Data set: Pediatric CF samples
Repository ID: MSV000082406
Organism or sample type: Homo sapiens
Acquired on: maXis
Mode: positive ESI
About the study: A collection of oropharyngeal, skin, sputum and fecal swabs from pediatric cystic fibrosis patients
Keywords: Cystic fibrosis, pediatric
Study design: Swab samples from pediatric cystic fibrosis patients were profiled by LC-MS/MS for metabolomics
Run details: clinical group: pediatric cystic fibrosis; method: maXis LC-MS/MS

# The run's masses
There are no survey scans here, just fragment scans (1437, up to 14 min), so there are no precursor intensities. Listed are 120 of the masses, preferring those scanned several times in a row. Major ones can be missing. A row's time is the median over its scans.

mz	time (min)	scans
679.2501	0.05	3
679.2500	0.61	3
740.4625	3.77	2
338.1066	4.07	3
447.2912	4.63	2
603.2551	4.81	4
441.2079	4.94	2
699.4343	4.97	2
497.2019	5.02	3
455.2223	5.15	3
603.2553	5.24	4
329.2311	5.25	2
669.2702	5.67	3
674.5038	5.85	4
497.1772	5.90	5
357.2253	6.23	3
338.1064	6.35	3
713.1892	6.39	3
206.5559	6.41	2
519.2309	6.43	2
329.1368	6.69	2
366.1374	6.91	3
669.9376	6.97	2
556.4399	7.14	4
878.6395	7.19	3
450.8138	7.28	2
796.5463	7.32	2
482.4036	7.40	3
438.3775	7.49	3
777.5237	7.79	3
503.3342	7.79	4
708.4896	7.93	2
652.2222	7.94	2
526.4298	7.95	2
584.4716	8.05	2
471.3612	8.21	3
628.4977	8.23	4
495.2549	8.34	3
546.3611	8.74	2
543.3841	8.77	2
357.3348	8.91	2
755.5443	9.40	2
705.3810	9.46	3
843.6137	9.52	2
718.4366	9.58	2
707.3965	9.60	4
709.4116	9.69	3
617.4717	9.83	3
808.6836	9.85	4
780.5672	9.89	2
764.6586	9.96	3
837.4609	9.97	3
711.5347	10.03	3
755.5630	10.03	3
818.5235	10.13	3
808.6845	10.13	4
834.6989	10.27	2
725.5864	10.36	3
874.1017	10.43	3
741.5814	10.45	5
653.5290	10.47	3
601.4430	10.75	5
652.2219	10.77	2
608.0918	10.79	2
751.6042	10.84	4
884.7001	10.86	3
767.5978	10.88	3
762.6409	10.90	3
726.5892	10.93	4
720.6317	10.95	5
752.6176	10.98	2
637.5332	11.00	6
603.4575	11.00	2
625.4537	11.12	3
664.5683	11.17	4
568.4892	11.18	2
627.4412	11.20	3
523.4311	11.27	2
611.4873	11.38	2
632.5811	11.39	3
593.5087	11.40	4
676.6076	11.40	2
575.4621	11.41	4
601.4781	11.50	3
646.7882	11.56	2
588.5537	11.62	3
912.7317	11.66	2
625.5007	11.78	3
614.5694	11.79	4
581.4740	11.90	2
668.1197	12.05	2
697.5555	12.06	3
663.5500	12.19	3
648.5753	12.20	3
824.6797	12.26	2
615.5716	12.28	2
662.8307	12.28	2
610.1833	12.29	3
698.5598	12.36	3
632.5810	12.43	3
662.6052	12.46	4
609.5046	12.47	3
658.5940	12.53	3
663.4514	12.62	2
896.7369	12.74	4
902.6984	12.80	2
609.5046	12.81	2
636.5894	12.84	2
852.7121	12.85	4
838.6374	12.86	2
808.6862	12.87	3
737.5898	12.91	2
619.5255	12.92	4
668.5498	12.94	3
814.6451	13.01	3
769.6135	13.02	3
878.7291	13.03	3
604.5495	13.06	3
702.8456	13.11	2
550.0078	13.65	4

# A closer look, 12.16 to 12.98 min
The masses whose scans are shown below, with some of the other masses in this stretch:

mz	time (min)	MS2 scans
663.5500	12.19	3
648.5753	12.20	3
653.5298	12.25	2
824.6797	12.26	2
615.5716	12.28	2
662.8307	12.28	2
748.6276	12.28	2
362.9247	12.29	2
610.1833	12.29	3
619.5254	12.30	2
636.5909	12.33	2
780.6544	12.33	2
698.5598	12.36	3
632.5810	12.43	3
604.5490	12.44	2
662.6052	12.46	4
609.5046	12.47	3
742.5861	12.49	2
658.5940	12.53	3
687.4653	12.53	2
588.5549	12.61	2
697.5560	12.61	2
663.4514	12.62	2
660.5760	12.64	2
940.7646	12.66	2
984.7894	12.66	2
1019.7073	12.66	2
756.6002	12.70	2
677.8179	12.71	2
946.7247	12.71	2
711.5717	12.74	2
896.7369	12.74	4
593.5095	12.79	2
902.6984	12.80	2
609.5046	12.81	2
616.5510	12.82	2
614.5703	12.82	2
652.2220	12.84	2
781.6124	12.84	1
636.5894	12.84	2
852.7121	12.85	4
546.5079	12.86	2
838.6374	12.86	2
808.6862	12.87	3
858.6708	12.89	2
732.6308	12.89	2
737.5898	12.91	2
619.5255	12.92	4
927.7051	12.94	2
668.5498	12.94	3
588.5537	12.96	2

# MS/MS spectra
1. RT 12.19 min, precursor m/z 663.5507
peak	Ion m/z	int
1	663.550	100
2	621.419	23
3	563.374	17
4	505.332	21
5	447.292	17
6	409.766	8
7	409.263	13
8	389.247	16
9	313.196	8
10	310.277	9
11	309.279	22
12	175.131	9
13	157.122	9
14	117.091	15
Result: By mass alone: 117.091 C6H13O2+.

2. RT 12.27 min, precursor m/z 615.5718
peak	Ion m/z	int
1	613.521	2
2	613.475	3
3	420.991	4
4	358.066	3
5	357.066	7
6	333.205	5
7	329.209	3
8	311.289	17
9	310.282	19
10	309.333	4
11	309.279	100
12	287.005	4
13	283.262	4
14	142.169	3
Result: Ion formula probably C37H76NO5+. The selected precursor is its M+1 isotope peak.

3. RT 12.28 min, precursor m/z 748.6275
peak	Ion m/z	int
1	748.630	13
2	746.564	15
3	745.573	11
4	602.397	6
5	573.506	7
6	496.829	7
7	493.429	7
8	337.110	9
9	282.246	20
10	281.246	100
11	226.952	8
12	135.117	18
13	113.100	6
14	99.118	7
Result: By mass alone: 135.117 C10H15+.

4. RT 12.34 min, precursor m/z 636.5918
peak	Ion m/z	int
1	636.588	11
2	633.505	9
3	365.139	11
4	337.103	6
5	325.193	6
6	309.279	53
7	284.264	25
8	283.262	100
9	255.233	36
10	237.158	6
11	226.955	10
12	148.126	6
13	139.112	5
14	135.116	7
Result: Ion C40H78NO4+, likely [M]+ of C40H78NO4; structure open. Class: Fatty Acyls. A better scan would help confirm this.
Peaks: 135.116 C10H15+; 139.112 C9H15O+; 283.262 C18H35O2+; 309.279 C20H37O2+; 636.588 C40H78NO4+ precursor
Ranked candidates for C40H78NO4 [M]+: CCCCCCCCC=CCCCCCCCC(=O)OCC[N+](C)(C)CCOC(=O)CCCCCCCCCCCCCCC (in silico): 0.17; none of these: 0.83

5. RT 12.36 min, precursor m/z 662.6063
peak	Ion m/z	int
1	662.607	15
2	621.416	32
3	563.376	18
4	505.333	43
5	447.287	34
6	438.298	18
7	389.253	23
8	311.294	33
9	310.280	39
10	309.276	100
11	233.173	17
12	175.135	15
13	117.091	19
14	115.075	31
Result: Ion C42H80NO4+, likely [M]+ of C42H80NO4; structure open. Some main peaks are unassigned, so the spectrum may be mixed.

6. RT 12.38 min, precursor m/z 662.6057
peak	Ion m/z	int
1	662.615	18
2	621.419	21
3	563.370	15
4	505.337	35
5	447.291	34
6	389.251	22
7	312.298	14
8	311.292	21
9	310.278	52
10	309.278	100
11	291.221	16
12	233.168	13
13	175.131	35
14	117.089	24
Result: Ion C42H80NO4+, likely [M]+ of C42H80NO4; structure open. Some main peaks are unassigned, so the spectrum may be mixed.

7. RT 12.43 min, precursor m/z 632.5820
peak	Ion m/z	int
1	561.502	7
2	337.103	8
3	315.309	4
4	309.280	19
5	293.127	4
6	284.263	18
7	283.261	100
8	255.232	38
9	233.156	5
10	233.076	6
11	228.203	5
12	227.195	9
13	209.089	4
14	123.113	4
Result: [M+NH4]+ of C37H74O6; a weak lead is CCCCCCCCCCCCCCCC(=O)OCCOCCOCCOCCOCCCCCCCCCCCCC or something close to it. Class: Fatty Acyls. A better scan would help confirm this.
Peaks: 255.232 C16H31O2+; 283.261 C18H35O2+
Ranked candidates for C37H74O6 [M+NH4]+: CCCCCCCCCCCCCCCC(=O)OCCOCCOCCOCCOCCCCCCCCCCCCC: 0.32; none of these: 0.68

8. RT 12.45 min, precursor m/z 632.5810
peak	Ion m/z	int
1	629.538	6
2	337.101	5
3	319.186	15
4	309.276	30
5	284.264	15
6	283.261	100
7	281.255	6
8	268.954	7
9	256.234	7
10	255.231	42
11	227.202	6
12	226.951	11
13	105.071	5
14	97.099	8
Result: [M+NH4]+ of C37H74O6; a weak lead is CCCCCCCCCCCCCCCC(=O)OCCOCCOCCOCCOCCCCCCCCCCCCC or something close to it. A better scan would help confirm this.
Peaks: 255.231 C16H31O2+; 283.261 C18H35O2+
Ranked candidates for C37H74O6 [M+NH4]+: CCCCCCCCCCCCCCCC(=O)OCCOCCOCCOCCOCCCCCCCCCCCCC: 0.32; none of these: 0.68

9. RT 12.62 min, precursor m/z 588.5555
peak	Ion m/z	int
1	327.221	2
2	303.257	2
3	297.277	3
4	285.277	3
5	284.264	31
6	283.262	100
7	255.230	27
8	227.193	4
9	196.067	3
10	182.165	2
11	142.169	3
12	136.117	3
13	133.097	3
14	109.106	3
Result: Ion C35H74NO5+, likely [M+NH4]+ of C35H70O5; structure open. A better scan would help confirm this.
Peaks: 255.230 C16H31O2+; 283.262 C18H35O2+
Ranked candidates for C35H70O5 [M+NH4]+: 2-[2-(2-tridecoxyethoxy)ethoxy]ethyl hexadecanoate, CCCCCCCCCCCCCCCC(=O)OCCOCCOCCOCCCCCCCCCCCCC: 0.42; none of these: 0.58

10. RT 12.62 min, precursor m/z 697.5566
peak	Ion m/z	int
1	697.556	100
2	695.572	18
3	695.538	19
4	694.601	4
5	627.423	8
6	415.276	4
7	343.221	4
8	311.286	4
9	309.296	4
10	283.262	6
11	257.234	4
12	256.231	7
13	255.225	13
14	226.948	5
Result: Unassigned.

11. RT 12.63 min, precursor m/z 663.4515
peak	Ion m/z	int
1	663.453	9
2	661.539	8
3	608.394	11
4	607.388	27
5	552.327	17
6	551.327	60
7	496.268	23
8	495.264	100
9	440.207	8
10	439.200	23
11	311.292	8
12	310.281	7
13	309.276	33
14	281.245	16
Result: [M+H]+ of C42H63O4P; a weak lead is Tris(2,4-di-tert-butylphenyl)phosphate, CC(C)(C)c1ccc(OP(=O)(Oc2ccc(C(C)(C)C)cc2C(C)(C)C)Oc2ccc(C(C)(C)C)cc2C(C)(C)C)c(C(C)(C)C)c1 or something close to it. A better scan would help confirm this.
Peaks: 495.264 C30H40O4P+ (loss of C12H24); 551.327 C34H48O4P+ (loss of C8H16); 607.388 C38H56O4P+ (loss of C4H8); 663.453 C42H64O4P+ precursor
Ranked candidates for C42H63O4P [M+H]+: Tris(2,4-di-tert-butylphenyl)phosphate, CC(C)(C)c1ccc(OP(=O)(Oc2ccc(C(C)(C)C)cc2C(C)(C)C)Oc2ccc(C(C)(C)C)cc2C(C)(C)C)c(C(C)(C)C)c1: 0.39; tris(2,6-ditert-butylphenyl) phosphate, CC(C)(C)c1cccc(C(C)(C)C)c1OP(=O)(Oc1c(C(C)(C)C)cccc1C(C)(C)C)Oc1c(C(C)(C)C)cccc1C(C)(C)C: 0.04; none of these: 0.57

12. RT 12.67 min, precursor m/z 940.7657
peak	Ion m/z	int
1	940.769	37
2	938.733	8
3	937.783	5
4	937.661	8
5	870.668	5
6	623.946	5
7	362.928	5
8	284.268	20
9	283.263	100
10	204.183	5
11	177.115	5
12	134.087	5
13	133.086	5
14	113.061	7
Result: A weak lead: PA 52:3, C55H103O8P, [M+NH4]+. A better scan would help confirm this.
Peaks: 283.263 C18H35O2+; 940.769 C55H107NO8P+ precursor

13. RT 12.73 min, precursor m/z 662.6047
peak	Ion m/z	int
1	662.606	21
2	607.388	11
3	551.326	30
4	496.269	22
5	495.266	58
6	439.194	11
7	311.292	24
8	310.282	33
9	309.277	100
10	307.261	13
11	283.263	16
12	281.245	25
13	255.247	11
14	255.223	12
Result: Ion formula probably C42H80NO4+.

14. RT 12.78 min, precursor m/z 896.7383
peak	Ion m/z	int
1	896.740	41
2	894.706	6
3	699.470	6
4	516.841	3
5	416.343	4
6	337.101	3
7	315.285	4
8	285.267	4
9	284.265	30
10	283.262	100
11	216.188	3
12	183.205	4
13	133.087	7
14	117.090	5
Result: [M+NH4]+ of C49H98O12; a weak lead is CCCCCCCCCCCCCCCC(=O)OCCOCCOCCOCCOCCOCCOCCOCCOCCOCCOCCCCCCCCCCCCC or something close to it.
Peaks: 117.090 C6H13O2+; 283.262 C18H35O2+; 896.740 C49H102NO12+ precursor

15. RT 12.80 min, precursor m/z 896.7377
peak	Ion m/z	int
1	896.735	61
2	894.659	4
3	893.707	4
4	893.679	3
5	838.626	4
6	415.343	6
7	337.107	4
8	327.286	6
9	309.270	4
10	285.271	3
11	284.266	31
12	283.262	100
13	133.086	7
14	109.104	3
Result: [M+NH4]+ of C49H98O12; a weak lead is CCCCCCCCCCCCCCCC(=O)OCCOCCOCCOCCOCCOCCOCCOCCOCCOCCOCCCCCCCCCCCCC or something close to it.
Peaks: 283.262 C18H35O2+; 896.735 C49H102NO12+ precursor

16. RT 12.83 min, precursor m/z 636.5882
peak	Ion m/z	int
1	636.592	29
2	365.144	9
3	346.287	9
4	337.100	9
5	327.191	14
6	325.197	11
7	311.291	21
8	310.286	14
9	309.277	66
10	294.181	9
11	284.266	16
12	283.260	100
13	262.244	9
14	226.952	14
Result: Ion formula probably C40H78NO4+. A better scan would help confirm this. Some main peaks are unassigned, so the spectrum may be mixed.

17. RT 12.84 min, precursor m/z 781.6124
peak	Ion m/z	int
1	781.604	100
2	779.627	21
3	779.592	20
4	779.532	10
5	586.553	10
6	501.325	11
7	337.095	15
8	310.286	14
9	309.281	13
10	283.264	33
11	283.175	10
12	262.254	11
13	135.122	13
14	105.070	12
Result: By mass alone: 105.070 C8H9+.

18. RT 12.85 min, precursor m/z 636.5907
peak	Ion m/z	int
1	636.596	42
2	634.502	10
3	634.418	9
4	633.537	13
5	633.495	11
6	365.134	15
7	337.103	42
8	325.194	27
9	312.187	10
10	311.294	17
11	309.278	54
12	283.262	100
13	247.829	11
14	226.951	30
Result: Ion formula probably C40H78NO4+.
Peaks: 283.262 C18H35O2+; 309.278 C20H37O2+; 311.294 C20H39O2+; 636.596 C40H78NO4+ precursor
Ranked candidates: bis(2-hexadecanoyloxyethyl)-methyl-prop-2-enylazanium, C=CC[N+](C)(CCOC(=O)CCCCCCCCCCCCCCC)CCOC(=O)CCCCCCCCCCCCCCC as [M]+: 0.10; 9-[(Z)-tetradec-9-enoyl]oxyhexacos-15-enoic acid, CCCCC=CCCCCCCCC(=O)OC(CCCCCC=CCCCCCCCCCC)CCCCCCCC(=O)O as [M+NH4]+: 0.04; 9-[(Z)-octadec-9-enoyl]oxydocos-13-enoic acid, CCCCCCCCC=CCCCCCCCC(=O)OC(CCCC=CCCCCCCCC)CCCCCCCC(=O)O as [M+NH4]+: 0.03; none of these: 0.83

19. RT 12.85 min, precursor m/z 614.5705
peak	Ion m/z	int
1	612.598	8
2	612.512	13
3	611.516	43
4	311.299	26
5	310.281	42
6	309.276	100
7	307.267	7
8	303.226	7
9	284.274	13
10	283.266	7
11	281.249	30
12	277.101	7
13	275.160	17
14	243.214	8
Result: Ion formula probably C37H76NO5+. A better scan would help confirm this.

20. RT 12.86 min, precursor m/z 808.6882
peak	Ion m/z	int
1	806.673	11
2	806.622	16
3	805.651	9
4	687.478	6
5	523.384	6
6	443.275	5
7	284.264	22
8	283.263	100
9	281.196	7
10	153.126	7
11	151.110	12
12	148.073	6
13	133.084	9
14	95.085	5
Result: [M+NH4]+ of C45H90O10; a weak lead is CCCCCCCCCCCCCCCC(=O)OCCOCCOCCOCCOCCOCCOCCOCCOCCCCCCCCCCCCC or something close to it. A better scan would help confirm this.
Peaks: 95.085 C7H11+; 281.196 C13H29O6+; 283.263 C18H35O2+; 523.384 C27H55O9+

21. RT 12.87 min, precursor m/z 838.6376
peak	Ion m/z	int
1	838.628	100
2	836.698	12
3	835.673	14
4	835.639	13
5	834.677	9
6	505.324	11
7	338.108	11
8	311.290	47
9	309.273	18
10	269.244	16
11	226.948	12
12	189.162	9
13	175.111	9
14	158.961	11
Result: Ion formula probably C46H89NNaO10+. This ion alone may not settle the call. Some main peaks are unassigned, so the spectrum may be mixed.

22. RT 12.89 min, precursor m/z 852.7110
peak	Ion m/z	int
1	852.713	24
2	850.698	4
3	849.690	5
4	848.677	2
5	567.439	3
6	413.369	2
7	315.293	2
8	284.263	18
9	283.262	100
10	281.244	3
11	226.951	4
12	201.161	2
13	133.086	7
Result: [M+NH4]+ of C47H94O11; a weak lead is CCCCCCCCCCCCCCCC(=O)OCCOCCOCCOCCOCCOCCOCCOCCOCCOCCCCCCCCCCCCC or something close to it.
Peaks: 283.262 C18H35O2+; 852.713 C47H98NO11+ precursor

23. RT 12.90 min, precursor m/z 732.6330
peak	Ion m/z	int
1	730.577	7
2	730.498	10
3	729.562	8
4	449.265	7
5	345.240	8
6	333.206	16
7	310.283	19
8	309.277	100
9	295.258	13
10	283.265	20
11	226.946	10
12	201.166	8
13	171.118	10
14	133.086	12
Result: Ion formula probably C42H86NO8+.
Peaks: 309.277 C20H37O2+; 333.206 C20H29O4+; 345.240 C22H33O3+

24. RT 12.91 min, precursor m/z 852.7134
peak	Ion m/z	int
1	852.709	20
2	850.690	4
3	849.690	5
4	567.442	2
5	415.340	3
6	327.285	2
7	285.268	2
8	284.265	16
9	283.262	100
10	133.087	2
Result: [M+NH4]+ of C47H94O11; a weak lead is CCCCCCCCCCCCCCCC(=O)OCCOCCOCCOCCOCCOCCOCCOCCOCCOCCCCCCCCCCCCC or something close to it.
Peaks: 283.262 C18H35O2+; 852.709 C47H98NO11+ precursor

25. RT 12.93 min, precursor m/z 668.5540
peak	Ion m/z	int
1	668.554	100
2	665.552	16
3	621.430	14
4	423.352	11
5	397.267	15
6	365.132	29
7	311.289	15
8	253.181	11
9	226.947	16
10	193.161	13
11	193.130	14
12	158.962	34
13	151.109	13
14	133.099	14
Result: Unassigned.

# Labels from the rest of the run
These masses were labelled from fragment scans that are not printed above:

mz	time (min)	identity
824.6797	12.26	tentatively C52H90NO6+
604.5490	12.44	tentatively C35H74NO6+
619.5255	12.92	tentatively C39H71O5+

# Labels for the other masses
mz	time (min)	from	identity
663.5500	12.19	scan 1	unknown
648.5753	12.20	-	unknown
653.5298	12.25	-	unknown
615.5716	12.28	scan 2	perhaps an isotope peak of C37H76NO5+
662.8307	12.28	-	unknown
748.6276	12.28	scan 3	unknown
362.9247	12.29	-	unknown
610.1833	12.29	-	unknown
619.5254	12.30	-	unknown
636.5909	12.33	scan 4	probably C40H78NO4 [M]+
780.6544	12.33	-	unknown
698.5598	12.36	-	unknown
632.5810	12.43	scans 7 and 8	tentatively CCCCCCCCCCCCCCCC(=O)OCCOCCOCCOCCOCCCCCCCCCCCCC or an isomer, C37H74O6 [M+NH4]+, usually a lab contaminant
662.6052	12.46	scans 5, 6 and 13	probably C42H80NO4 [M]+ (the spectrum may be mixed)
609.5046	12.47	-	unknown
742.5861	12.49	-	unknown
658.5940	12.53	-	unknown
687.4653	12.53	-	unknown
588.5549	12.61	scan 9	probably C35H70O5 [M+NH4]+
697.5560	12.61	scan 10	unknown
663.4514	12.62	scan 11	tentatively Tris(2,4-di-tert-butylphenyl)phosphate or an isomer, C42H63O4P [M+H]+, usually a lab contaminant
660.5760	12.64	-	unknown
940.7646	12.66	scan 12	tentatively PA 52:3, C55H103O8P [M+NH4]+
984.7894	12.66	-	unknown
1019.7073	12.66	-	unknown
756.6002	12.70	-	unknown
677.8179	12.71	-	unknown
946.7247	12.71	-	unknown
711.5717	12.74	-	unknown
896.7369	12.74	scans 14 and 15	tentatively CCCCCCCCCCCCCCCC(=O)OCCOCCOCCOCCOCCOCCOCCOCCOCCOCCOCCCCCCCCCCCCC or an isomer, C49H98O12 [M+NH4]+, usually a lab contaminant
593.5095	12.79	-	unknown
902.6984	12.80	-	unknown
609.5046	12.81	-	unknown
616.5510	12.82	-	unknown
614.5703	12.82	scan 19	tentatively C37H76NO5+
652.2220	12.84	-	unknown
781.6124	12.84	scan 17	unknown
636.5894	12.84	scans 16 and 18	tentatively C40H78NO4+ (the spectrum may be mixed)
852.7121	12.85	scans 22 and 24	tentatively CCCCCCCCCCCCCCCC(=O)OCCOCCOCCOCCOCCOCCOCCOCCOCCOCCCCCCCCCCCCC or an isomer, C47H94O11 [M+NH4]+, usually a lab contaminant
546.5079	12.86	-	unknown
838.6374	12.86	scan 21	tentatively C46H89NNaO10+ (the spectrum may be mixed)
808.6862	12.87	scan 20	tentatively CCCCCCCCCCCCCCCC(=O)OCCOCCOCCOCCOCCOCCOCCOCCOCCCCCCCCCCCCC or an isomer, C45H90O10 [M+NH4]+, usually a lab contaminant
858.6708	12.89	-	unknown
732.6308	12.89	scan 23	tentatively C42H86NO8+
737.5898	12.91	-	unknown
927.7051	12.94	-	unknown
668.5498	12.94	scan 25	unknown
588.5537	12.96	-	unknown